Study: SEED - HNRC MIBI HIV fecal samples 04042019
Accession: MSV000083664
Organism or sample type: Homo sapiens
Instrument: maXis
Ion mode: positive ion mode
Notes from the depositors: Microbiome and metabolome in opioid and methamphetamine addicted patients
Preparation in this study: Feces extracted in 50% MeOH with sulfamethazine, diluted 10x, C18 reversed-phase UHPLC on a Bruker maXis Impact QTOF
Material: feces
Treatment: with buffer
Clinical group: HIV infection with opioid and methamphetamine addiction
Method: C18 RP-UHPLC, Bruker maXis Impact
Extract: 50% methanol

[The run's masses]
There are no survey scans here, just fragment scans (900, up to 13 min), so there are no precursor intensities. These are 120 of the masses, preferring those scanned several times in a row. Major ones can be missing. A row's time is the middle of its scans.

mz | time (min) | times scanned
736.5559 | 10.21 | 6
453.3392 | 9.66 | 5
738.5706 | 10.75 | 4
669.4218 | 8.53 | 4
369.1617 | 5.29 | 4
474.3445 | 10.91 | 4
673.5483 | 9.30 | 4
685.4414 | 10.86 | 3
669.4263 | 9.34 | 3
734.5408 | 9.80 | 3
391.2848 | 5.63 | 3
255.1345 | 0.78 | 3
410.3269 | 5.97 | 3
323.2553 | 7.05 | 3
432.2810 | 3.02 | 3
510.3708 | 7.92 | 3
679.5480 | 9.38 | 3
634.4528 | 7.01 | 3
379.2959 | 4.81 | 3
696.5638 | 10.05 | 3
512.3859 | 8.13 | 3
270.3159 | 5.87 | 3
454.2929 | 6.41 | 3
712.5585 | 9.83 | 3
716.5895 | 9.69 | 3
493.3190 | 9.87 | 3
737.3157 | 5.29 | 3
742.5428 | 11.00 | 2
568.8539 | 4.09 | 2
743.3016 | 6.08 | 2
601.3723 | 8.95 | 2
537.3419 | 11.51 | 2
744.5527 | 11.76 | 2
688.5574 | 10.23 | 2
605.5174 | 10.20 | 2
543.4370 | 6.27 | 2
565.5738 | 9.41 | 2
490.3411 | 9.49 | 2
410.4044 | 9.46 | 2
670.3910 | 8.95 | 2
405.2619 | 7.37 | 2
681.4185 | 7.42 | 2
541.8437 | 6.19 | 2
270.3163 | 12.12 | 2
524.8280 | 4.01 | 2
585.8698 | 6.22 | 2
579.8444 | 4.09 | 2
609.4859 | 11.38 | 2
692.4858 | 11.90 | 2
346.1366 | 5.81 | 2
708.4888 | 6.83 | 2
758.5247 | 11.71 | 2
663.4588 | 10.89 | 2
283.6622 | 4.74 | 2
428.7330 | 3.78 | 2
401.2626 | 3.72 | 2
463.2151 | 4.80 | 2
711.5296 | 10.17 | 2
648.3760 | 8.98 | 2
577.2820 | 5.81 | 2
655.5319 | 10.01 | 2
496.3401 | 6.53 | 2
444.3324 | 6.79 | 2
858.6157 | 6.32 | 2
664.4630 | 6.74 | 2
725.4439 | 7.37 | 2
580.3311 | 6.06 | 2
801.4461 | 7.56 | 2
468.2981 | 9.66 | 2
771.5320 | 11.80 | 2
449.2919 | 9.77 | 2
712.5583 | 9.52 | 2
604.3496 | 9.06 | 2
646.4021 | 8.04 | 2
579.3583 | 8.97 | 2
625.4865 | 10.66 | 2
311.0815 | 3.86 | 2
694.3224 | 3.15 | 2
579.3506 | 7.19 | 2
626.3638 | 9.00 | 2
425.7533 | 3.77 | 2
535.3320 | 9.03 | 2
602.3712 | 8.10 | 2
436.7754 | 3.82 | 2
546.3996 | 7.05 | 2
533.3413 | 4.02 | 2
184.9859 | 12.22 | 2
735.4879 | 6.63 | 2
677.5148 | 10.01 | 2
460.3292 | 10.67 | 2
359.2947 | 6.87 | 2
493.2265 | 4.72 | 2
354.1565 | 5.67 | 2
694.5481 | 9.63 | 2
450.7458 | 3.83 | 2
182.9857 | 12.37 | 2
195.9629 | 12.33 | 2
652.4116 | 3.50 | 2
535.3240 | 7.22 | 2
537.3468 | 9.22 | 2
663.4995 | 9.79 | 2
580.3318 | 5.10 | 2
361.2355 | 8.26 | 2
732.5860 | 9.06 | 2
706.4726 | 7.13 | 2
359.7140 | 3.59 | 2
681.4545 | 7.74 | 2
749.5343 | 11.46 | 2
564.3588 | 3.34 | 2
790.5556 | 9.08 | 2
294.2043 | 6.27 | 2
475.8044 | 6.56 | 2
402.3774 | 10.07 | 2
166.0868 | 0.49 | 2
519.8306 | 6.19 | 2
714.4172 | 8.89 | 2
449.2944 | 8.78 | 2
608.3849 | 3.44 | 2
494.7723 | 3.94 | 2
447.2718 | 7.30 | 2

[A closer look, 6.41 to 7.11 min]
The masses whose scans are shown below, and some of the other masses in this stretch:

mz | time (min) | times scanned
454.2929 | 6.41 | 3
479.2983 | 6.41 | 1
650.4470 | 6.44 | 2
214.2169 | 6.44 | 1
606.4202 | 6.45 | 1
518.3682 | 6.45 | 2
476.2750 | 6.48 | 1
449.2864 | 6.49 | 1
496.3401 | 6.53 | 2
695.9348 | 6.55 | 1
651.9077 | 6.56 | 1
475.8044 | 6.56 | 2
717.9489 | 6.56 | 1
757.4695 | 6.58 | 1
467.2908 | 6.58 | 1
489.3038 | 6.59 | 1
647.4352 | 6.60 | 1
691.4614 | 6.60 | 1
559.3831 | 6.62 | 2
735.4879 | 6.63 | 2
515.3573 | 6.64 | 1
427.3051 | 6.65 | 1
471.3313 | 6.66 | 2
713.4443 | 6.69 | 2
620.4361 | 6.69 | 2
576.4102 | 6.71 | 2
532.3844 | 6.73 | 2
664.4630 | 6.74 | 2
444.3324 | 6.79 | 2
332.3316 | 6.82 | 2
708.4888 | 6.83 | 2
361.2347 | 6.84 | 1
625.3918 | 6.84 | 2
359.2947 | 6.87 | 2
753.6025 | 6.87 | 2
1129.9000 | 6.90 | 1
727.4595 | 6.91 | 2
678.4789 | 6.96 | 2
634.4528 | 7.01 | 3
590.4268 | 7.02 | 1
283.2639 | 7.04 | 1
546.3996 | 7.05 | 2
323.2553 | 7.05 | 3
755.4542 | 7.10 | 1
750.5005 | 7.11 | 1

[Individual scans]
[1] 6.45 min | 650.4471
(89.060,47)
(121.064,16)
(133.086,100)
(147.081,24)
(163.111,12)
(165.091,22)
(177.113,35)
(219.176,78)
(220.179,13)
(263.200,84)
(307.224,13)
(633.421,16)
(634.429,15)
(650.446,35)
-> Tentatively CCCCCCCCOc1ccc(COCCOCCOCCOCCOCCOCCOCCOCCOCCO)cc1 or a related isomer (C33H60O11, [M+NH4]+).
Fragment ions:
- 89.060 = C4H9O2+
- 133.086 = C6H13O3+
- 147.081 = C10H11O+
- 163.111 = C11H15O+
- 177.113 = C8H17O4+
- 219.176 = C15H23O+
- 263.200 = C17H27O2+
- 633.421 = C33H61O11+ (NH3 lost)
- 650.446 = C33H64NO11+ precursor

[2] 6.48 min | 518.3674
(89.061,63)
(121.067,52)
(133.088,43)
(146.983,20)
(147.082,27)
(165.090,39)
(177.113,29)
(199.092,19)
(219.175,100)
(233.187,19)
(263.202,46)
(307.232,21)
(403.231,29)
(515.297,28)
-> Best ion formula, uncertain: C27H52NO8+. A better scan would help confirm this.

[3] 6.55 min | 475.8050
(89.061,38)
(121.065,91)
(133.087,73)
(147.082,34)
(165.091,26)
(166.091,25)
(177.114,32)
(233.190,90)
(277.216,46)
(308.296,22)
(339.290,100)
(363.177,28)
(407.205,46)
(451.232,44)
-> Low-mass fragments fit 133.087 C6H13O3+, 89.061 C4H9O2+. No formula scored well. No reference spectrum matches.

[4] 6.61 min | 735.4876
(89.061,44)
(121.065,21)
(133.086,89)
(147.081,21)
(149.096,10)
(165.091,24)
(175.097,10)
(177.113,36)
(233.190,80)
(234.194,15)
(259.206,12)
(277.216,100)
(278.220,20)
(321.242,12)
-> Tentatively CCCCCCCCc1ccc(OCCOCCOCCOCCOCCOCCOCCOCCOCCOCCOCCOCCO)cc1 or a related isomer (C38H70O13, [M+H]+).
Fragment ions:
- 89.061 = C4H9O2+
- 121.065 = C8H9O+
- 133.086 = C6H13O3+
- 147.081 = C10H11O+
- 149.096 = C10H13O+
- 165.091 = C10H13O2+
- 175.097 = C8H15O4+
- 177.113 = C8H17O4+
- 233.190 = C16H25O+
- 259.206 = C18H27O+
- 277.216 = C18H29O2+

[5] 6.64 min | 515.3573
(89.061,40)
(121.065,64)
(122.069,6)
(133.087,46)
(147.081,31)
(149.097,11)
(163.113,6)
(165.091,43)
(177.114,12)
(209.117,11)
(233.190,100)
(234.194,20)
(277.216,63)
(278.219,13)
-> [M+H]+ of C28H50O8; best candidate, uncertain: CC(C)(C)CC(C)(C)c1ccc(OCCOCCOCCOCCOCCOCCOCCO)cc1.
Structure candidates for C28H50O8 [M+H]+, most likely first:
- CC(C)(C)CC(C)(C)c1ccc(OCCOCCOCCOCCOCCOCCOCCO)cc1: 0.65
- CCCCCCCCc1ccc(OCCOCCOCCOCCOCCOCCOCCO)cc1: 0.03
- other: 0.32
Fragment ions:
- 121.065 = C8H9O+
- 147.081 = C10H11O+
- 149.097 = C10H13O+
- 163.113 = C11H15O+
- 165.091 = C10H13O2+
- 209.117 = C12H17O3+
- 233.190 = C16H25O+
- 277.216 = C18H29O2+

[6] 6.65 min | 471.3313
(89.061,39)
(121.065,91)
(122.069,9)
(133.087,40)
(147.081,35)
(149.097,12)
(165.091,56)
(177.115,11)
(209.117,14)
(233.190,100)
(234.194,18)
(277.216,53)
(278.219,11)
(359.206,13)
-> [M+H]+ of C26H46O7; best candidate, uncertain: CC(C)(C)CC(C)(C)c1ccc(OCCOCCOCCOCCOCCOCCO)cc1.
Structure candidates for C26H46O7 [M+H]+, most likely first:
- CC(C)(C)CC(C)(C)c1ccc(OCCOCCOCCOCCOCCOCCO)cc1: 0.64
- other: 0.36
Fragment ions:
- 121.065 = C8H9O+
- 147.081 = C10H11O+
- 149.097 = C10H13O+
- 165.091 = C10H13O2+
- 209.117 = C12H17O3+
- 233.190 = C16H25O+
- 277.216 = C18H29O2+

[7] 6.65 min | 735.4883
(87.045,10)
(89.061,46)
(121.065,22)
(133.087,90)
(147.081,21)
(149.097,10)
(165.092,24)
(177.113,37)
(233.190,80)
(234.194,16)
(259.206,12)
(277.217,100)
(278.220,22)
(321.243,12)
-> Tentatively CCCCCCCCc1ccc(OCCOCCOCCOCCOCCOCCOCCOCCOCCOCCOCCOCCO)cc1 or a related isomer (C38H70O13, [M+H]+).
Fragment ions:
- 87.045 = C4H7O2+
- 89.061 = C4H9O2+
- 121.065 = C8H9O+
- 133.087 = C6H13O3+
- 147.081 = C10H11O+
- 149.097 = C10H13O+
- 165.092 = C10H13O2+
- 177.113 = C8H17O4+
- 233.190 = C16H25O+
- 259.206 = C18H27O+
- 277.217 = C18H29O2+
- 321.243 = C20H33O3+

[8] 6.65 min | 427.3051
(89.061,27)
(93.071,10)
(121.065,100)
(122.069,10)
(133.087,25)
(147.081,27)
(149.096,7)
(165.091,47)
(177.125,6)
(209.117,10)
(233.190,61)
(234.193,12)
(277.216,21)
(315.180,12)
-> Likely CC(C)(C)CC(C)(C)c1ccc(OCCOCCOCCOCCOCCO)cc1 (C24H42O6, [M+H]+). Class: Benzene and substituted derivatives.
Structure candidates for C24H42O6 [M+H]+, most likely first:
- CC(C)(C)CC(C)(C)c1ccc(OCCOCCOCCOCCOCCO)cc1: 0.72
- CCCCCC(C)(C)c1ccc(OCCOCCOCCOCCOCCO)cc1: 0.03
- other: 0.25
Fragment ions:
- 93.071 = C7H9+
- 121.065 = C8H9O+
- 147.081 = C10H11O+
- 149.096 = C10H13O+
- 165.091 = C10H13O2+
- 209.117 = C12H17O3+
- 233.190 = C16H25O+ (piece *CCOc1ccc(C(C)(C)CC(C)(C)C)cc1)
- 277.216 = C18H29O2+ (piece *CCOCCOc1ccc(C(C)(C)CC(C)(C)C)cc1)
- 315.180 = C16H27O6+ (piece *c1ccc(OCCOCCOCCOCCOCCO)cc1)

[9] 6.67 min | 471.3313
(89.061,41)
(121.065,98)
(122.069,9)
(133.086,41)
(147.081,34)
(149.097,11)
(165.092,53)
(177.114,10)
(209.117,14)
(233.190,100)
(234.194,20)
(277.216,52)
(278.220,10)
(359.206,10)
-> [M+H]+ of C26H46O7; best candidate, uncertain: CC(C)(C)CC(C)(C)c1ccc(OCCOCCOCCOCCOCCOCCO)cc1.
Structure candidates for C26H46O7 [M+H]+, most likely first:
- CC(C)(C)CC(C)(C)c1ccc(OCCOCCOCCOCCOCCOCCO)cc1: 0.64
- other: 0.36
Fragment ions:
- 121.065 = C8H9O+
- 147.081 = C10H11O+
- 149.097 = C10H13O+
- 165.092 = C10H13O2+
- 209.117 = C12H17O3+
- 233.190 = C16H25O+
- 277.216 = C18H29O2+

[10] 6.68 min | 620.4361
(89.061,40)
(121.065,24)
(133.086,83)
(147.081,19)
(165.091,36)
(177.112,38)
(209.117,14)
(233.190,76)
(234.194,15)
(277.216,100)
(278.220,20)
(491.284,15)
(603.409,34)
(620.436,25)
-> Likely formula C32H58O10 ([M+NH4]+, ion C32H62NO10+). Class: Benzene and substituted derivatives.
Structure candidates for C32H58O10 [M+NH4]+, most likely first:
- Igepal CA, CC(C)(C)CC(C)(C)c1ccc(OCCOCCOCCOCCOCCOCCOCCOCCOCCO)cc1: 0.44
- CCCCCCCCc1ccc(OCCOCCOCCOCCOCCOCCOCCOCCOCCO)cc1: 0.14
- other: 0.42
Fragment ions:
- 89.061 = C4H9O2+
- 121.065 = C8H9O+
- 133.086 = C6H13O3+
- 147.081 = C10H11O+
- 165.091 = C10H13O2+
- 177.112 = C8H17O4+
- 209.117 = C12H17O3+
- 233.190 = C16H25O+
- 277.216 = C18H29O2+
- 620.436 = C32H62NO10+ precursor

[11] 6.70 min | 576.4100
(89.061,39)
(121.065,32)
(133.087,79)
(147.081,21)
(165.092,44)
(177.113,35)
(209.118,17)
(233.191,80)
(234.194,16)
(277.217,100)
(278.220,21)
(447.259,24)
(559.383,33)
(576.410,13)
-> [M+NH4]+ of C30H54O9; best candidate, uncertain: Anapoe-X-114, CC(C)(C)CC(C)(C)c1ccc(OCCOCCOCCOCCOCCOCCOCCOCCO)cc1. Class: Benzene and substituted derivatives.
Structure candidates for C30H54O9 [M+NH4]+, most likely first:
- Anapoe-X-114, CC(C)(C)CC(C)(C)c1ccc(OCCOCCOCCOCCOCCOCCOCCOCCO)cc1: 0.59
- other: 0.41
Fragment ions:
- 89.061 = C4H9O2+
- 121.065 = C8H9O+
- 133.087 = C6H13O3+
- 147.081 = C10H11O+
- 165.092 = C10H13O2+
- 177.113 = C8H17O4+
- 209.118 = C12H17O3+
- 233.191 = C16H25O+
- 277.217 = C18H29O2+
- 447.259 = C22H39O9+
- 576.410 = C30H58NO9+ precursor

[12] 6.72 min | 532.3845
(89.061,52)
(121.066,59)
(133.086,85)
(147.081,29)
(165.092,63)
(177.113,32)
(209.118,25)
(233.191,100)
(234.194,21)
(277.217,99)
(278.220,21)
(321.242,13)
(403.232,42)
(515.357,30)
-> Likely CC(C)(C)CC(C)(C)c1ccc(OCCOCCOCCOCCOCCOCCOCCO)cc1 (C28H50O8, [M+NH4]+).
Structure candidates for C28H50O8 [M+NH4]+, most likely first:
- CC(C)(C)CC(C)(C)c1ccc(OCCOCCOCCOCCOCCOCCOCCO)cc1: 0.76
- other: 0.24
Fragment ions:
- 121.066 = C8H9O+
- 147.081 = C10H11O+
- 165.092 = C10H13O2+
- 209.118 = C12H17O3+
- 233.191 = C16H25O+ (piece *CCOc1ccc(C(C)(C)CC(C)(C)C)cc1)
- 277.217 = C18H29O2+ (piece *CCOCCOc1ccc(C(C)(C)CC(C)(C)C)cc1)

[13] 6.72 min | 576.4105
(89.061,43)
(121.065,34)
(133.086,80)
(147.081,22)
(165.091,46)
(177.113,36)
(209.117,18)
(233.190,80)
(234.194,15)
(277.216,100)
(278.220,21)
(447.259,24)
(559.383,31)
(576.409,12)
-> [M+NH4]+ of C30H54O9; best candidate, uncertain: Anapoe-X-114, CC(C)(C)CC(C)(C)c1ccc(OCCOCCOCCOCCOCCOCCOCCOCCO)cc1.
Structure candidates for C30H54O9 [M+NH4]+, most likely first:
- Anapoe-X-114, CC(C)(C)CC(C)(C)c1ccc(OCCOCCOCCOCCOCCOCCOCCOCCO)cc1: 0.59
- other: 0.41
Fragment ions:
- 89.061 = C4H9O2+
- 121.065 = C8H9O+
- 133.086 = C6H13O3+
- 147.081 = C10H11O+
- 165.091 = C10H13O2+
- 177.113 = C8H17O4+
- 209.117 = C12H17O3+
- 233.190 = C16H25O+
- 277.216 = C18H29O2+
- 447.259 = C22H39O9+
- 576.409 = C30H58NO9+ precursor

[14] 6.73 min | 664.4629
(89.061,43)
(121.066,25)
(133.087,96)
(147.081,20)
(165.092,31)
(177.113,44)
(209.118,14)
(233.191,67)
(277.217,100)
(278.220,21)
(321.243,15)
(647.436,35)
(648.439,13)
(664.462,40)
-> Likely formula C34H62O11 ([M+NH4]+, ion C34H66NO11+).
Structure candidates for C34H62O11 [M+NH4]+, most likely first:
- Oxtoxynol-10, CC(C)(C)CC(C)(C)c1ccc(OCCOCCOCCOCCOCCOCCOCCOCCOCCOCCO)cc1: 0.47
- CCCCCCCCc1ccc(OCCOCCOCCOCCOCCOCCOCCOCCOCCOCCO)cc1: 0.09
- CCCCCC(C)(C)c1ccc(OCCOCCOCCOCCOCCOCCOCCOCCOCCOCCO)cc1: 0.03
- other: 0.41
Fragment ions:
- 89.061 = C4H9O2+
- 121.066 = C8H9O+
- 133.087 = C6H13O3+
- 147.081 = C10H11O+
- 165.092 = C10H13O2+
- 177.113 = C8H17O4+
- 209.118 = C12H17O3+
- 233.191 = C16H25O+
- 277.217 = C18H29O2+
- 321.243 = C20H33O3+
- 664.462 = C34H66NO11+ precursor

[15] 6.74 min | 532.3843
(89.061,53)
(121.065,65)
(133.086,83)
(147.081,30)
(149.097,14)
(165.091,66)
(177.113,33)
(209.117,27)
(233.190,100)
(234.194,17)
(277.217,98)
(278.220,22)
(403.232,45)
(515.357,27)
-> Likely CC(C)(C)CC(C)(C)c1ccc(OCCOCCOCCOCCOCCOCCOCCO)cc1 (C28H50O8, [M+NH4]+).
Structure candidates for C28H50O8 [M+NH4]+, most likely first:
- CC(C)(C)CC(C)(C)c1ccc(OCCOCCOCCOCCOCCOCCOCCO)cc1: 0.76
- other: 0.24
Fragment ions:
- 121.065 = C8H9O+
- 147.081 = C10H11O+
- 149.097 = C10H13O+
- 165.091 = C10H13O2+
- 209.117 = C12H17O3+
- 233.190 = C16H25O+ (piece *CCOc1ccc(C(C)(C)CC(C)(C)C)cc1)
- 277.217 = C18H29O2+ (piece *CCOCCOc1ccc(C(C)(C)CC(C)(C)C)cc1)
- 403.232 = C20H35O8+ (piece *c1ccc(OCCOCCOCCOCCOCCOCCOCCO)cc1)

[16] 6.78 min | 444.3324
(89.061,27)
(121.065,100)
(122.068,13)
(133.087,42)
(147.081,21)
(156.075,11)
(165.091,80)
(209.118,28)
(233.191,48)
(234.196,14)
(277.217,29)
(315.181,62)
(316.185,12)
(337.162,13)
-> [M+NH4]+ of C24H42O6; best candidate, uncertain: CC(C)(C)CC(C)(C)c1ccc(OCCOCCOCCOCCOCCO)cc1. Class: Benzene and substituted derivatives.
Structure candidates for C24H42O6 [M+NH4]+, most likely first:
- CC(C)(C)CC(C)(C)c1ccc(OCCOCCOCCOCCOCCO)cc1: 0.67
- CCCCCC(C)(C)c1ccc(OCCOCCOCCOCCOCCO)cc1: 0.04
- other: 0.29
Fragment ions:
- 121.065 = C8H9O+
- 147.081 = C10H11O+
- 165.091 = C10H13O2+
- 209.118 = C12H17O3+
- 233.191 = C16H25O+
- 315.181 = C16H27O6+

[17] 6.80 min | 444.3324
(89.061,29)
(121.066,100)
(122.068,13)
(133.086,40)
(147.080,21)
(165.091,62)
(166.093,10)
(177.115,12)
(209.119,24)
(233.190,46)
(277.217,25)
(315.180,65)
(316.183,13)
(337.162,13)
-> [M+NH4]+ of C24H42O6; best candidate, uncertain: CC(C)(C)CC(C)(C)c1ccc(OCCOCCOCCOCCOCCO)cc1.
Structure candidates for C24H42O6 [M+NH4]+, most likely first:
- CC(C)(C)CC(C)(C)c1ccc(OCCOCCOCCOCCOCCO)cc1: 0.67
- CCCCCC(C)(C)c1ccc(OCCOCCOCCOCCOCCO)cc1: 0.04
- other: 0.29
Fragment ions:
- 121.066 = C8H9O+
- 147.080 = C10H11O+
- 165.091 = C10H13O2+
- 209.119 = C12H17O3+
- 233.190 = C16H25O+
- 315.180 = C16H27O6+

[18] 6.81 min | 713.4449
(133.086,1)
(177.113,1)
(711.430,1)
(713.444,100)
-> Likely formula C36H66O12 ([M+Na]+, ion C36H66NaO12+). Another ion of the same compound would help confirm this.
Fragment ions:
- 133.086 = C6H13O3+
- 177.113 = C8H17O4+
- 713.444 = C36H66NaO12+ precursor

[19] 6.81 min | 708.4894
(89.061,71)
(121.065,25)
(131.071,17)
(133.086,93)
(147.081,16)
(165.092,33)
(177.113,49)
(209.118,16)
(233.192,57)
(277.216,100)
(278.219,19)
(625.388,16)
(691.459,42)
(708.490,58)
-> Ion formula C36H70NO12+; adduct and structure open.
Fragment ions:
- 89.061 = C4H9O2+
- 121.065 = C8H9O+
- 131.071 = C6H11O3+
- 133.086 = C6H13O3+
- 147.081 = C10H11O+
- 165.092 = C10H13O2+
- 177.113 = C8H17O4+
- 209.118 = C12H17O3+
- 233.192 = C16H25O+
- 708.490 = C36H70NO12+ precursor

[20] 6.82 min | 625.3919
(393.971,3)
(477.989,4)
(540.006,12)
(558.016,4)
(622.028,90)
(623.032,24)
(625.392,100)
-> Ion formula C32H58NaO10+; adduct and structure open. Another ion of the same compound would help confirm this. Some main peaks are unassigned, so the spectrum may be mixed.

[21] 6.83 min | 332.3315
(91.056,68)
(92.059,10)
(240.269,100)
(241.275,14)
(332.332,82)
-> Tentatively dodecyl-[(4-ethylphenyl)methyl]-dimethylazanium, CCCCCCCCCCCC[N+](C)(C)Cc1ccc(CC)cc1 or a related isomer (C23H42N, [M]+). Class: Benzene and substituted derivatives. A better scan would help confirm this.
Fragment ions:
- 240.269 = C16H34N+ (C7H8 lost)
- 332.332 = C23H42N+ precursor

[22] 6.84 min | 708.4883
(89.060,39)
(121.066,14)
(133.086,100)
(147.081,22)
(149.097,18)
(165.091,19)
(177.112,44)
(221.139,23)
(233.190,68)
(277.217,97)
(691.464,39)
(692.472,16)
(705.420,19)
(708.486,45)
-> Tentatively Octoxynol-11, CC(C)(C)CC(C)(C)c1ccc(OCCOCCOCCOCCOCCOCCOCCOCCOCCOCCOCCO)cc1 or a related isomer (C36H66O12, [M+NH4]+).
Structure candidates for C36H66O12 [M+NH4]+, most likely first:
- Octoxynol-11, CC(C)(C)CC(C)(C)c1ccc(OCCOCCOCCOCCOCCOCCOCCOCCOCCOCCOCCO)cc1: 0.37
- CCCCCCCCc1ccc(OCCOCCOCCOCCOCCOCCOCCOCCOCCOCCOCCO)cc1: 0.11
- other: 0.52
Fragment ions:
- 89.060 = C4H9O2+
- 121.066 = C8H9O+
- 133.086 = C6H13O3+
- 147.081 = C10H11O+
- 149.097 = C10H13O+
- 165.091 = C10H13O2+
- 177.112 = C8H17O4+
- 221.139 = C10H21O5+
- 233.190 = C16H25O+
- 277.217 = C18H29O2+
- 691.464 = C36H67O12+ (NH3 lost)
- 708.486 = C36H70NO12+ precursor

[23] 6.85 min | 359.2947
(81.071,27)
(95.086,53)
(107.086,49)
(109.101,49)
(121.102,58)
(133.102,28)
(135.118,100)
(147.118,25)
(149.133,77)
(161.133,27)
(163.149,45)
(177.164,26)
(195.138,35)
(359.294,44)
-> Ion formula C24H39O2+; adduct and structure open.
Fragment ions:
- 81.071 = C6H9+
- 95.086 = C7H11+
- 107.086 = C8H11+
- 109.101 = C8H13+
- 121.102 = C9H13+
- 133.102 = C10H13+
- 135.118 = C10H15+
- 147.118 = C11H15+
- 149.133 = C11H17+
- 161.133 = C12H17+
- 163.149 = C12H19+
- 177.164 = C13H21+
- 195.138 = C12H19O2+
- 359.294 = C24H39O2+ precursor

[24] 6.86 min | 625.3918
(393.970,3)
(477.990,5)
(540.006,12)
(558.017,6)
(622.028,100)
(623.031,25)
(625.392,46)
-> Ion formula C32H58NaO10+; adduct and structure open. Another ion of the same compound would help confirm this. Some main peaks are unassigned, so the spectrum may be mixed.

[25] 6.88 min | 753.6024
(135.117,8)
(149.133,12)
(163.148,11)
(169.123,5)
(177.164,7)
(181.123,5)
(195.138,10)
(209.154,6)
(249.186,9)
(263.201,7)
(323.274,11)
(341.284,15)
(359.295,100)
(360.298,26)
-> Ion formula C48H81O6+; adduct and structure open.
Fragment ions:
- 135.117 = C10H15+
- 149.133 = C11H17+
- 163.148 = C12H19+
- 169.123 = C10H17O2+
- 177.164 = C13H21+
- 181.123 = C11H17O2+
- 195.138 = C12H19O2+
- 209.154 = C13H21O2+
- 249.186 = C16H25O2+
- 263.201 = C17H27O2+
- 323.274 = C24H35+
- 341.284 = C24H37O+
- 359.295 = C24H39O2+

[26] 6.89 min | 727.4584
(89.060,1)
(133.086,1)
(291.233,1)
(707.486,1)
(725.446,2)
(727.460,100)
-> Best ion formula, uncertain: C37H68NaO12+. Another ion of the same compound would help confirm this.

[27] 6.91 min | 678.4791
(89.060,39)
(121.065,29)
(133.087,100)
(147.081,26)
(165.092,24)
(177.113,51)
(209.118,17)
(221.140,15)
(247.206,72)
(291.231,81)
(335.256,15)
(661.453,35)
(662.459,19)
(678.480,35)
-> Tentatively CCCCCCCCCc1ccc(OCCOCCOCCOCCOCCOCCOCCOCCOCCOCCO)cc1 or a related isomer (C35H64O11, [M+NH4]+).
Structure candidates for C35H64O11 [M+NH4]+, most likely first:
- CCCCCCCCCc1ccc(OCCOCCOCCOCCOCCOCCOCCOCCOCCOCCO)cc1: 0.27
- CCCCCCC(C)(C)c1ccc(OCCOCCOCCOCCOCCOCCOCCOCCOCCOCCO)cc1: 0.16
- CC(C)CC(C)CC(C)c1ccc(OCCOCCOCCOCCOCCOCCOCCOCCOCCOCCO)cc1: 0.04
- other: 0.53
Fragment ions:
- 89.060 = C4H9O2+
- 121.065 = C8H9O+
- 133.087 = C6H13O3+
- 147.081 = C10H11O+
- 165.092 = C10H13O2+
- 177.113 = C8H17O4+
- 209.118 = C12H17O3+
- 221.140 = C10H21O5+
- 247.206 = C17H27O+
- 661.453 = C35H65O11+ (NH3 lost)
- 678.480 = C35H68NO11+ precursor

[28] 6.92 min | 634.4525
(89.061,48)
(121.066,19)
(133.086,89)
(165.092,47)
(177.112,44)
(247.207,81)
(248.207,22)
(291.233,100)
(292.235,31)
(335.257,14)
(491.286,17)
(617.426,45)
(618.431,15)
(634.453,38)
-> [M+NH4]+ of C33H60O10; best candidate, uncertain: Nonoxynol-9, CCCCCCCCCc1ccc(OCCOCCOCCOCCOCCOCCOCCOCCOCCO)cc1.
Structure candidates for C33H60O10 [M+NH4]+, most likely first:
- Nonoxynol-9, CCCCCCCCCc1ccc(OCCOCCOCCOCCOCCOCCOCCOCCOCCO)cc1: 0.54
- CCC(C)CCC(CC)c1ccc(OCCOCCOCCOCCOCCOCCOCCOCCOCCO)cc1: 0.07
- CCC(C)CC(C)(CC)c1ccc(OCCOCCOCCOCCOCCOCCOCCOCCOCCO)cc1: 0.06
- CCCCCCC(C)(C)c1ccc(OCCOCCOCCOCCOCCOCCOCCOCCOCCO)cc1: 0.05
- other: 0.28
Fragment ions:
- 89.061 = C4H9O2+
- 121.066 = C8H9O+
- 133.086 = C6H13O3+
- 165.092 = C10H13O2+
- 247.207 = C17H27O+
- 291.233 = C19H31O2+
- 491.286 = C24H43O10+
- 617.426 = C33H61O10+ (NH3 lost)

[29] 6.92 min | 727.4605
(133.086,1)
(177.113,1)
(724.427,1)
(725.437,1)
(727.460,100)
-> Ion formula C37H68NaO12+; adduct and structure open. Another ion of the same compound would help confirm this.

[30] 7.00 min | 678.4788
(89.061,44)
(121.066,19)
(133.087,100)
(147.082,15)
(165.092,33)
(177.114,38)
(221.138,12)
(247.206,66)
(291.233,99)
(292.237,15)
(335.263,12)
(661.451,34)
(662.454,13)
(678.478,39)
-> Tentatively CCCCCCCCCc1ccc(OCCOCCOCCOCCOCCOCCOCCOCCOCCOCCO)cc1 or a related isomer (C35H64O11, [M+NH4]+).
Structure candidates for C35H64O11 [M+NH4]+, most likely first:
- CCCCCCCCCc1ccc(OCCOCCOCCOCCOCCOCCOCCOCCOCCOCCO)cc1: 0.27
- CCCCCCC(C)(C)c1ccc(OCCOCCOCCOCCOCCOCCOCCOCCOCCOCCO)cc1: 0.16
- CC(C)CC(C)CC(C)c1ccc(OCCOCCOCCOCCOCCOCCOCCOCCOCCOCCO)cc1: 0.04
- other: 0.53
Fragment ions:
- 89.061 = C4H9O2+
- 121.066 = C8H9O+
- 133.087 = C6H13O3+
- 147.082 = C10H11O+
- 165.092 = C10H13O2+
- 177.114 = C8H17O4+
- 221.138 = C10H21O5+
- 247.206 = C17H27O+
- 291.233 = C19H31O2+
- 335.263 = C24H33N+•
- 678.478 = C35H68NO11+ precursor

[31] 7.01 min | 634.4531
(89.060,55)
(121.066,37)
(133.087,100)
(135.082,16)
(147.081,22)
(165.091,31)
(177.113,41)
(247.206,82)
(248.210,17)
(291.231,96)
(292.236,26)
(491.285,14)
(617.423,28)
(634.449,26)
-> [M+NH4]+ of C33H60O10; best candidate, uncertain: Nonoxynol-9, CCCCCCCCCc1ccc(OCCOCCOCCOCCOCCOCCOCCOCCOCCO)cc1. Class: Phenol ethers.
Structure candidates for C33H60O10 [M+NH4]+, most likely first:
- Nonoxynol-9, CCCCCCCCCc1ccc(OCCOCCOCCOCCOCCOCCOCCOCCOCCO)cc1: 0.53
- CCC(C)CCC(CC)c1ccc(OCCOCCOCCOCCOCCOCCOCCOCCOCCO)cc1: 0.07
- CCC(C)CC(C)(CC)c1ccc(OCCOCCOCCOCCOCCOCCOCCOCCOCCO)cc1: 0.06
- CCCCCCC(C)(C)c1ccc(OCCOCCOCCOCCOCCOCCOCCOCCOCCO)cc1: 0.05
- other: 0.29
Fragment ions:
- 89.060 = C4H9O2+
- 121.066 = C8H9O+
- 133.087 = C6H13O3+
- 147.081 = C10H11O+
- 165.091 = C10H13O2+
- 177.113 = C8H17O4+
- 247.206 = C17H27O+
- 491.285 = C24H43O10+
- 634.449 = C33H64NO10+ precursor

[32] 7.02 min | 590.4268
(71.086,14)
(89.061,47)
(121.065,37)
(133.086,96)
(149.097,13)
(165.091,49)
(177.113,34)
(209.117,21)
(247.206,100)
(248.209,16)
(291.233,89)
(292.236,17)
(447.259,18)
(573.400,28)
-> Tentatively CCCCCCCCCc1ccc(OCCOCCOCCOCCOCCOCCOCCOCCO)cc1 or a related isomer (C31H56O9, [M+NH4]+).
Structure candidates for C31H56O9 [M+NH4]+, most likely first:
- CCCCCCCCCc1ccc(OCCOCCOCCOCCOCCOCCOCCOCCO)cc1: 0.30
- CCCCCCC(C)(C)c1ccc(OCCOCCOCCOCCOCCOCCOCCOCCO)cc1: 0.20
- other: 0.50
Fragment ions:
- 71.086 = C5H11+
- 121.065 = C8H9O+
- 149.097 = C10H13O+
- 209.117 = C12H17O3+
- 247.206 = C17H27O+
- 291.233 = C19H31O2+
- 447.259 = C22H39O9+
- 573.400 = C31H57O9+ (NH3 lost)

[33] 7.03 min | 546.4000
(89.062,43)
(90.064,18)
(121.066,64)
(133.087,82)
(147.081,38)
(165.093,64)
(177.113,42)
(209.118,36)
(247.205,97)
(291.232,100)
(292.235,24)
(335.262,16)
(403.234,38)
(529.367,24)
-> Tentatively CCCCCCCCCc1ccc(OCCOCCOCCOCCOCCOCCOCCO)cc1 or a related isomer (C29H52O8, [M+NH4]+).
Structure candidates for C29H52O8 [M+NH4]+, most likely first:
- CCCCCCCCCc1ccc(OCCOCCOCCOCCOCCOCCOCCO)cc1: 0.22
- CCCCCCC(C)(C)c1ccc(OCCOCCOCCOCCOCCOCCOCCO)cc1: 0.18
- other: 0.60
Fragment ions:
- 121.066 = C8H9O+
- 147.081 = C10H11O+
- 165.093 = C10H13O2+
- 209.118 = C12H17O3+
- 291.232 = C19H31O2+
- 403.234 = C20H35O8+

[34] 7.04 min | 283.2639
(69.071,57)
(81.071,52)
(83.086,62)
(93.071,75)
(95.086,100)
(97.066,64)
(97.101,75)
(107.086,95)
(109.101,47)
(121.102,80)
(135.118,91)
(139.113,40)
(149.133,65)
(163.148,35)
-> Likely formula C18H34O2 ([M+H]+, ion C18H35O2+).
Fragment ions:
- 81.071 = C6H9+
- 83.086 = C6H11+
- 93.071 = C7H9+
- 95.086 = C7H11+
- 97.066 = C6H9O+
- 97.101 = C7H13+
- 107.086 = C8H11+
- 109.101 = C8H13+
- 121.102 = C9H13+
- 135.118 = C10H15+
- 139.113 = C9H15O+
- 149.133 = C11H17+

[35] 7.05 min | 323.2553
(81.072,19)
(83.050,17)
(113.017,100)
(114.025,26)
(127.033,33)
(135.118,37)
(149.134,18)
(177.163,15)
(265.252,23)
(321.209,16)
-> Low-mass fragments fit 83.050 C5H7O+. No formula scored well. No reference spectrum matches.

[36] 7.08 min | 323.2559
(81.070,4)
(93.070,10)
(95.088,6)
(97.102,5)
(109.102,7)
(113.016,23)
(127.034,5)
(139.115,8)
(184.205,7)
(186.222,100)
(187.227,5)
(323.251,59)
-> Low-mass fragments fit 109.102 C8H13+, 93.070 C7H9+. No formula scored well. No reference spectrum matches.

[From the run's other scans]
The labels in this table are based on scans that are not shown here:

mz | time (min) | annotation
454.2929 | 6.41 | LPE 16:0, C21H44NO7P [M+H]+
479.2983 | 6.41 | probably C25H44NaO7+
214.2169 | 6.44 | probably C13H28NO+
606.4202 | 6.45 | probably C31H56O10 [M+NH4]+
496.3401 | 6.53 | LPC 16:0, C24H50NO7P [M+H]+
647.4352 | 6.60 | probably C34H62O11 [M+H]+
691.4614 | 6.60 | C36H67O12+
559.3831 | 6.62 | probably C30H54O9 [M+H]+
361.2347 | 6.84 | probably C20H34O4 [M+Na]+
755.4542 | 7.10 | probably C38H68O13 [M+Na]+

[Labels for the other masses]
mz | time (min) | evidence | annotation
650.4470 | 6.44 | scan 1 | tentatively CCCCCCCCOc1ccc(COCCOCCOCCOCCOCCOCCOCCOCCOCCO)cc1 or an isomer, C33H60O11 [M+NH4]+, usually a lab contaminant
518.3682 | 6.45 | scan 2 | tentatively C27H52NO8+
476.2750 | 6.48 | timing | probably [M+Na]+ of the molecule that gives 454.2929 (LPE 16:0)
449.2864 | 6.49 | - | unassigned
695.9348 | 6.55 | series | probably an ethoxylated polymer, in a series 44.026 Da apart in neutral mass
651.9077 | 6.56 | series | probably an ethoxylated polymer, in a series 44.026 Da apart in neutral mass
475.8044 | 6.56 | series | probably an ethoxylated polymer, in a series 44.026 Da apart in neutral mass
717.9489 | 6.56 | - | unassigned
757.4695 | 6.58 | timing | probably [M+Na]+ of the molecule that gives 735.4879 (C38H70O13), usually a lab contaminant
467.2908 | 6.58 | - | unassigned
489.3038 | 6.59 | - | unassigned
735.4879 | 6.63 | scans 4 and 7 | tentatively CCCCCCCCc1ccc(OCCOCCOCCOCCOCCOCCOCCOCCOCCOCCOCCOCCO)cc1 or an isomer, C38H70O13 [M+H]+, usually a lab contaminant
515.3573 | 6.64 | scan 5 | tentatively CC(C)(C)CC(C)(C)c1ccc(OCCOCCOCCOCCOCCOCCOCCO)cc1, C28H50O8 [M+H]+, usually a lab contaminant
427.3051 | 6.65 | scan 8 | likely CC(C)(C)CC(C)(C)c1ccc(OCCOCCOCCOCCOCCO)cc1, C24H42O6 [M+H]+, usually a lab contaminant
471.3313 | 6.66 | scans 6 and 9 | tentatively CC(C)(C)CC(C)(C)c1ccc(OCCOCCOCCOCCOCCOCCO)cc1, C26H46O7 [M+H]+, usually a lab contaminant
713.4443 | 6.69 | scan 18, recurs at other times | probably C36H66O12 [M+Na]+ (perhaps background, or a peak's tail)
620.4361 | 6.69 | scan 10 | probably C32H58O10 [M+NH4]+, in a PEG-type series, so probably a contaminant
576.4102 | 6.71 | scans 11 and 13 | tentatively Anapoe-X-114, C30H54O9 [M+NH4]+, usually a lab contaminant
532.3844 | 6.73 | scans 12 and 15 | likely CC(C)(C)CC(C)(C)c1ccc(OCCOCCOCCOCCOCCOCCOCCO)cc1, C28H50O8 [M+NH4]+, usually a lab contaminant
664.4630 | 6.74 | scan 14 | probably C34H62O11 [M+NH4]+, in a PEG-type series, so probably a contaminant
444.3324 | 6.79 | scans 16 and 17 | tentatively CC(C)(C)CC(C)(C)c1ccc(OCCOCCOCCOCCOCCO)cc1, C24H42O6 [M+NH4]+, usually a lab contaminant
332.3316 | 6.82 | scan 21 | tentatively dodecyl-[(4-ethylphenyl)methyl]-dimethylazanium or an isomer, C23H42N [M]+, usually a lab contaminant
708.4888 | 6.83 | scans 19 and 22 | tentatively Octoxynol-11 or an isomer, C36H66O12 [M+NH4]+, usually a lab contaminant
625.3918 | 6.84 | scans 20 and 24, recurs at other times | probably C32H58NaO10+ (the spectrum may be mixed) (perhaps background, or a peak's tail)
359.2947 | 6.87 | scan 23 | C24H39O2+
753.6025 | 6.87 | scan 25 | C48H81O6+
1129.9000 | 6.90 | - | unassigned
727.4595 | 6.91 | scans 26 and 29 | tentatively C37H68NaO12+
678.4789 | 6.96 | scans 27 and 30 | tentatively CCCCCCCCCc1ccc(OCCOCCOCCOCCOCCOCCOCCOCCOCCOCCO)cc1 or an isomer, C35H64O11 [M+NH4]+, usually a lab contaminant
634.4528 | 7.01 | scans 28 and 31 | tentatively Nonoxynol-9, C33H60O10 [M+NH4]+, usually a lab contaminant
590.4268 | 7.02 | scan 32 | tentatively CCCCCCCCCc1ccc(OCCOCCOCCOCCOCCOCCOCCOCCO)cc1 or an isomer, C31H56O9 [M+NH4]+, usually a lab contaminant
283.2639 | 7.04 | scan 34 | probably C18H34O2 [M+H]+
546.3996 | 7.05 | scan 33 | tentatively CCCCCCCCCc1ccc(OCCOCCOCCOCCOCCOCCOCCO)cc1 or an isomer, C29H52O8 [M+NH4]+, usually a lab contaminant
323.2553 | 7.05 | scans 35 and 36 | unassigned
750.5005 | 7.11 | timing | probably [M+NH4]+ of the molecule that gives 755.4542 (C38H68O13)

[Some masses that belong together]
- At 6.41 min, 2 masses probably come from one molecule, LPE 16:0 (C21H44NO7P): 454.2929 [M+H]+ and 476.2750 [M+Na]+.
- At 6.63 min, 2 masses probably come from one molecule, tentatively CCCCCCCCc1ccc(OCCOCCOCCOCCOCCOCCOCCOCCOCCOCCOCCOCCO)cc1 or an isomer (C38H70O13), usually a lab contaminant: 735.4879 [M+H]+ and 757.4695 [M+Na]+.
- At 7.10 min, 2 masses probably come from one molecule, C38H68O13: 755.4542 [M+Na]+ and 750.5005 [M+NH4]+.